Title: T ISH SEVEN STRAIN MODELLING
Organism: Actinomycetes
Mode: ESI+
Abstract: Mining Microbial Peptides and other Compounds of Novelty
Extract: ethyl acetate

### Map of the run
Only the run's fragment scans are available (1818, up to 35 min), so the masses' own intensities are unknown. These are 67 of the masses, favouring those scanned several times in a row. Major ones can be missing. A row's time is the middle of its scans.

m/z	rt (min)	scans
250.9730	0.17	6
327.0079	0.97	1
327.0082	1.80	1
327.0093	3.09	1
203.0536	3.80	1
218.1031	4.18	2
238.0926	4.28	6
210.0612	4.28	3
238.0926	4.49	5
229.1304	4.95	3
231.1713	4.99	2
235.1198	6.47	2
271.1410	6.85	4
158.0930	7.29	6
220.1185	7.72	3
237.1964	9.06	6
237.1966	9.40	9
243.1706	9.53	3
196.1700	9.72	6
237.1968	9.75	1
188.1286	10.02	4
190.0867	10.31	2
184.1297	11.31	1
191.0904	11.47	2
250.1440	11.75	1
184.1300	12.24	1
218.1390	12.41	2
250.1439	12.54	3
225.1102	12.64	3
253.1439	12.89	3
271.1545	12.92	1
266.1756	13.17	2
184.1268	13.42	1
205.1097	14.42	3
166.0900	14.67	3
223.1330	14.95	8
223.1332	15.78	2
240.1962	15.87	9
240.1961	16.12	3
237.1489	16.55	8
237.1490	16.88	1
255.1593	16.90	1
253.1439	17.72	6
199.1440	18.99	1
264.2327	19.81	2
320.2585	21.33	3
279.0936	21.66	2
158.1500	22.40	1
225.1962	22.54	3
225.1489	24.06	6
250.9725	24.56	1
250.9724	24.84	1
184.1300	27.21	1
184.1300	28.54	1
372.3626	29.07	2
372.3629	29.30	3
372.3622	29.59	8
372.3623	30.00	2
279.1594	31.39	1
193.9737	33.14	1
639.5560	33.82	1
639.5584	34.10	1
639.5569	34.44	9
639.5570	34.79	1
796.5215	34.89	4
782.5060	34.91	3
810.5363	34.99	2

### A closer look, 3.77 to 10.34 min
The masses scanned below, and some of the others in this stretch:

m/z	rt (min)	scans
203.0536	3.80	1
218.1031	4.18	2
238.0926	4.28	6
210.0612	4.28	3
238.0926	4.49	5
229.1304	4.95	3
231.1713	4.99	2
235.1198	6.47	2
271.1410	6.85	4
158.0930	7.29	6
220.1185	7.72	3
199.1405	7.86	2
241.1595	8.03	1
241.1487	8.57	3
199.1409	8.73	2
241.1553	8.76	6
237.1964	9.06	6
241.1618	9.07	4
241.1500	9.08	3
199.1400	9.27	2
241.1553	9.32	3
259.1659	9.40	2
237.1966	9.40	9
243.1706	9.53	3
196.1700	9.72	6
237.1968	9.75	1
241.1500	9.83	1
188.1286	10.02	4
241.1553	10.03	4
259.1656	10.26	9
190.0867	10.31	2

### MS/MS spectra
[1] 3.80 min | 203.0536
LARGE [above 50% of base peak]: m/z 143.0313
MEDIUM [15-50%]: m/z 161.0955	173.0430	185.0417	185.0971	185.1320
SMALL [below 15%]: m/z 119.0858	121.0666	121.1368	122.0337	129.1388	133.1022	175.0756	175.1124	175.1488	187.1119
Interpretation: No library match. No confident formula. Neutral losses: H2O to 185.0417, CH2O to 173.0430, C2H4O2 to 143.0313.

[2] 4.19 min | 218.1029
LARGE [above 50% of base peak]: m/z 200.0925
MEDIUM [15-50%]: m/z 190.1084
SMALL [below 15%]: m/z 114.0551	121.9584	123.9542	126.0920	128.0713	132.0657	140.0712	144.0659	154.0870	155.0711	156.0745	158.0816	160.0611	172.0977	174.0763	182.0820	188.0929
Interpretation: C9H16NO5+; most likely C9H15NO5 as [M+H]+. No structure assigned. Estimated probability 0.83.

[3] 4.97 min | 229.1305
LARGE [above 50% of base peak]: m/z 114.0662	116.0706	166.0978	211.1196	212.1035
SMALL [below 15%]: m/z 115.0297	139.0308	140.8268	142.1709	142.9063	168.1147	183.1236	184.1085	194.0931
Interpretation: C9H17N4O3+; most likely C9H16N4O3 as [M+H]+. No structure assigned. Estimated probability 0.90. Likely class: Carboxylic acids and derivatives.

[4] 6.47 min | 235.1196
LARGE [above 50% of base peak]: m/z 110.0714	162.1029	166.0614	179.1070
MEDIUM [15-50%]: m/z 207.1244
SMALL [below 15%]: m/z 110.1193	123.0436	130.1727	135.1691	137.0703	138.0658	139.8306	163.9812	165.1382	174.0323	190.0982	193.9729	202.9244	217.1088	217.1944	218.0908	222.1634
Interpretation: The ion is C11H15N4O2+. Estimated probability 1.00. Likely class: Carboxylic acids and derivatives.

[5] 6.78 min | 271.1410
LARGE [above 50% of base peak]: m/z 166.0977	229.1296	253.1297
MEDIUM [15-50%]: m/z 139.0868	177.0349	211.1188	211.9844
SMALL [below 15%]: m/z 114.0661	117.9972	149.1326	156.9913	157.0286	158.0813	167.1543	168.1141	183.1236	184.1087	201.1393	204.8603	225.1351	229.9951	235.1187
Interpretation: C11H19N4O4+; most likely C11H18N4O4 as [M+H]+. No structure assigned. Estimated probability 0.80. Likely class: Carboxylic acids and derivatives.
Structure candidates for C11H18N4O4 [M+H]+, most likely first:
- CC(=O)NC(CCCNc1nc(O)c(C)[nH]1)C(=O)O (0.39)
- other (0.61)

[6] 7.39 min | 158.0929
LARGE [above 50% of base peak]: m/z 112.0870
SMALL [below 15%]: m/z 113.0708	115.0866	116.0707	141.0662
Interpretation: C6H12N3O2+; most likely C6H11N3O2 as [M+H]+. No structure assigned. Estimated probability 0.93. Likely class: Carboxylic acids and derivatives.
Structure candidates for C6H11N3O2 [M+H]+, most likely first:
- 2-amino-5-(cyanoamino)pentanoic acid, N#CNCCCC(N)C(=O)O (0.39)
- NC1=NCCCC(C(=O)O)N1 (0.10)
- other (0.51)

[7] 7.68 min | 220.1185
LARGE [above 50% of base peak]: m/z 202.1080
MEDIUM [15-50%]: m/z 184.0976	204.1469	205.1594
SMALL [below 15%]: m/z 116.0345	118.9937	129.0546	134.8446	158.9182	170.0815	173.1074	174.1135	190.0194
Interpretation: [M+H]+ of C9H17NO5, probably pantothenic acid, CC(C)(CO)C(O)C(=O)NCCC(=O)O. Estimated probability 0.76.
Structure candidates for C9H17NO5 [M+H]+, most likely first:
- pantothenic acid, CC(C)(CO)C(O)C(=O)NCCC(=O)O (0.76)
- CC(C)(CO)C(O)C(=O)OCCC(N)=O (0.03)
- other (0.21)

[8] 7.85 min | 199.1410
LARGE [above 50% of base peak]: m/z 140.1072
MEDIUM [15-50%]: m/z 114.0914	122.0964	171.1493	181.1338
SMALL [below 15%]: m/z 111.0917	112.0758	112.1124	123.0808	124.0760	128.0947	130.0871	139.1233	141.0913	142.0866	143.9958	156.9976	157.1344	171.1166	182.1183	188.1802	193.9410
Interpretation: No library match. No confident formula.

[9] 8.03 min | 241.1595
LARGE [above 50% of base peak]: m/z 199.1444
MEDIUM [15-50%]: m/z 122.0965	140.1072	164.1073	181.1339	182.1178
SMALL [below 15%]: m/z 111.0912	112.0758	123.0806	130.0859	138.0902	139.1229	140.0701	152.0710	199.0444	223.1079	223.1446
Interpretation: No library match. No confident formula.

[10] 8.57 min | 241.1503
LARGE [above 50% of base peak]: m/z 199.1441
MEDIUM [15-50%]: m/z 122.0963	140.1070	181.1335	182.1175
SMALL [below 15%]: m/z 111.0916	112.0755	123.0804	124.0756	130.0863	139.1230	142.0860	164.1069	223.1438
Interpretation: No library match. No confident formula.

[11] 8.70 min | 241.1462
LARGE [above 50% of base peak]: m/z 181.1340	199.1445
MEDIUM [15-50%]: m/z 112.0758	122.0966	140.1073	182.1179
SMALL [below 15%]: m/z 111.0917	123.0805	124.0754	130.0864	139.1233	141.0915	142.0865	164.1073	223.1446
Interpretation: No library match. No confident formula.

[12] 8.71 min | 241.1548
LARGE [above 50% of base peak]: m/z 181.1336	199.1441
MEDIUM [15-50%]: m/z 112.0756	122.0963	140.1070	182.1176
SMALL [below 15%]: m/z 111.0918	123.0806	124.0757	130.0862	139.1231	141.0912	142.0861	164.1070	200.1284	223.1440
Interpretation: The ion is C12H21N2O3+. Estimated probability 0.99.

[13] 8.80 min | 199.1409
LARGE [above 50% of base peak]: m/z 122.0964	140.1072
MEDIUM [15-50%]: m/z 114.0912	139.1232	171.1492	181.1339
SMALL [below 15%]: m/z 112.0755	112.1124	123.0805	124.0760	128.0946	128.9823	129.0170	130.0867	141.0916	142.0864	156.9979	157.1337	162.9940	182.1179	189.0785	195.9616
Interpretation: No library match. No confident formula.

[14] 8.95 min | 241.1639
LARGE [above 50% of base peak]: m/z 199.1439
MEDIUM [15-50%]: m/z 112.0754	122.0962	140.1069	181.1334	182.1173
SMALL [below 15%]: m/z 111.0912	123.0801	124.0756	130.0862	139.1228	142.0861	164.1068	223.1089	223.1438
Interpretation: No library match. Ranked ion formulas (unconfirmed): C11H21N4O2+, score 0.10.

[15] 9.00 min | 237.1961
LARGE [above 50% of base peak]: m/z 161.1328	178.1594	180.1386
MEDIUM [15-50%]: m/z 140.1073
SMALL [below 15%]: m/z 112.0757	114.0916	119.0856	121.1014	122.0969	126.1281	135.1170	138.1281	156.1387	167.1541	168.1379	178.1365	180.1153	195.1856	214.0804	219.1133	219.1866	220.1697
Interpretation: Tentative composition C14H25N2O+. Estimated probability 0.52.

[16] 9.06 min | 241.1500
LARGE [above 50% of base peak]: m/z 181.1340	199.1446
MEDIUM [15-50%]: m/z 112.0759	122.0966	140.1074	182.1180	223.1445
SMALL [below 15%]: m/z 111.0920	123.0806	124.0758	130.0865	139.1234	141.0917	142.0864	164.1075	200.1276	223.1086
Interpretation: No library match. No confident formula.

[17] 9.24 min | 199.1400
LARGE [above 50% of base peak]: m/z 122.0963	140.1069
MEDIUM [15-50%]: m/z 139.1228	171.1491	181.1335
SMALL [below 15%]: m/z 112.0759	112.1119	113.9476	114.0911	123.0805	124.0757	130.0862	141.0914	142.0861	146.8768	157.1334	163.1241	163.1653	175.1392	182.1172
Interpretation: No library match. No confident formula.

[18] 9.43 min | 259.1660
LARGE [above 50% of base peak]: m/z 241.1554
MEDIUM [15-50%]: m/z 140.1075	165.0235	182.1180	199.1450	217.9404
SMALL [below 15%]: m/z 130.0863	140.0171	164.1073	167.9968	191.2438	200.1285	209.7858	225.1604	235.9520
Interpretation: C12H23N2O4+; most likely C12H22N2O4 as [M+H]+. No structure assigned. Estimated probability 0.82.

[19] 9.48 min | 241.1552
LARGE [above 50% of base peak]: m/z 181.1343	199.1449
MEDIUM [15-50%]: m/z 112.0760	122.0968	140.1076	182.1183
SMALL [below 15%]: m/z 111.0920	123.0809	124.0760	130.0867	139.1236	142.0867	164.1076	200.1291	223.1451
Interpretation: C12H21N2O3+; most likely C12H20N2O3 as [M+H]+. No structure assigned. Estimated probability 0.84.

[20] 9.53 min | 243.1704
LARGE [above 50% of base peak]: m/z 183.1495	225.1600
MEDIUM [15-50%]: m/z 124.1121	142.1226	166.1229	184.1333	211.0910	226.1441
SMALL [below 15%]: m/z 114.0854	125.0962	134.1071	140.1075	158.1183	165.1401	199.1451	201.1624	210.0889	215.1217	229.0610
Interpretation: C12H23N2O3+; most likely C12H22N2O3 as [M+H]+. No structure assigned. Estimated probability 0.94. Likely class: Carboxylic acids and derivatives.

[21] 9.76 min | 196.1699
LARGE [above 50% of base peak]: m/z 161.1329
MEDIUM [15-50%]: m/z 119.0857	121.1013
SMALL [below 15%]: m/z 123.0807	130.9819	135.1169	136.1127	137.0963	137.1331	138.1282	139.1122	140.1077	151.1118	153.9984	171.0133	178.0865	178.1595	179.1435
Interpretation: The ion is C12H22NO+. Estimated probability 0.99.

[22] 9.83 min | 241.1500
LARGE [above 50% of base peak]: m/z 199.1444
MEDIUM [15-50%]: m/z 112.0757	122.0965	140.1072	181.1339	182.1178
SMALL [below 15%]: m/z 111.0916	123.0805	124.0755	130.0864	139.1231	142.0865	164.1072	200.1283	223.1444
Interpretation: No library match. No confident formula.

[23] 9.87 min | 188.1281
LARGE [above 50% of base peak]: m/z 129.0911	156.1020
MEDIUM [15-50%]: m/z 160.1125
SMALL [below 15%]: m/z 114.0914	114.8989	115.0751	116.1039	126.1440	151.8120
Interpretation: Tentative composition C9H18NO3+. Estimated probability 0.71.

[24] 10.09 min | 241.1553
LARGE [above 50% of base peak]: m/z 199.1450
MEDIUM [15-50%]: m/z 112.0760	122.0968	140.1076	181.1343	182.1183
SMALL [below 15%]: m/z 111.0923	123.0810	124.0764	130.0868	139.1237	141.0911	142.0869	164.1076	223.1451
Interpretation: C12H21N2O3+; most likely C12H20N2O3 as [M+H]+. No structure assigned. Estimated probability 0.84.

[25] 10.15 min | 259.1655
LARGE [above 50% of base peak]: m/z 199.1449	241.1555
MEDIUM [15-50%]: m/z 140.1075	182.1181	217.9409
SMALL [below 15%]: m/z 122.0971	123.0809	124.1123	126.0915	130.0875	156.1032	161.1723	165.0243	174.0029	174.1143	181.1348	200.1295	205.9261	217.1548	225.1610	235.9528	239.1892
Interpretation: C12H23N2O4+; most likely C12H22N2O4 as [M+H]+. No structure assigned. Estimated probability 0.82.

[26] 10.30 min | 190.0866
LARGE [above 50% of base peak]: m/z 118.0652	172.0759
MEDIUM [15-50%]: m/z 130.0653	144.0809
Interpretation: C11H12NO2+; most likely C11H11NO2 as [M+H]+. No structure assigned. Estimated probability 0.93.

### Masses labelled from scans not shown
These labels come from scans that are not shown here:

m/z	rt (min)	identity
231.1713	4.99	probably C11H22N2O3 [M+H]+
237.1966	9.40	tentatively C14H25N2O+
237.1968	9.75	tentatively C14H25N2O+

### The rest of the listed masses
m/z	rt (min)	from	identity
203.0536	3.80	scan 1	unknown
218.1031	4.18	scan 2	probably C9H15NO5 [M+H]+
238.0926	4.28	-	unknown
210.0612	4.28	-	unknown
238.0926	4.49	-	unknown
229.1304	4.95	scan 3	probably C9H16N4O3 [M+H]+
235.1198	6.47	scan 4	C11H15N4O2+
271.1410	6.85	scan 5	probably C11H18N4O4 [M+H]+
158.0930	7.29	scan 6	probably C6H11N3O2 [M+H]+
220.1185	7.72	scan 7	likely pantothenic acid, C9H17NO5 [M+H]+
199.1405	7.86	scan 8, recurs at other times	unknown (perhaps background, or a peak's tail)
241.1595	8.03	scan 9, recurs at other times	unknown (perhaps background, or a peak's tail)
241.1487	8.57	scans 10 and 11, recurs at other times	unknown (perhaps background, or a peak's tail)
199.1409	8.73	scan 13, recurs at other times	unknown (perhaps background, or a peak's tail)
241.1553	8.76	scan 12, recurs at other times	C12H21N2O3+ (perhaps background, or a peak's tail)
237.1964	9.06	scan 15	tentatively C14H25N2O+
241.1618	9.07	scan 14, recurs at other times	unknown (perhaps background, or a peak's tail)
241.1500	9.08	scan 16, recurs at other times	unknown (perhaps background, or a peak's tail)
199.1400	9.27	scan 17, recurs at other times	unknown (perhaps background, or a peak's tail)
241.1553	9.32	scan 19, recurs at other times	probably C12H20N2O3 [M+H]+ (perhaps background, or a peak's tail)
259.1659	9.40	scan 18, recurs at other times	probably C12H22N2O4 [M+H]+ (perhaps background, or a peak's tail)
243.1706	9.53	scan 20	probably C12H22N2O3 [M+H]+
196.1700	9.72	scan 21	C12H22NO+
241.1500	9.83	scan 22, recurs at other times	unknown (perhaps background, or a peak's tail)
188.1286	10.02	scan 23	tentatively C9H18NO3+
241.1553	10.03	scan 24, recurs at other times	probably C12H20N2O3 [M+H]+ (perhaps background, or a peak's tail)
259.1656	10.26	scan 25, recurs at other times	probably C12H22N2O4 [M+H]+ (perhaps background, or a peak's tail)
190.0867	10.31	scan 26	probably C11H11NO2 [M+H]+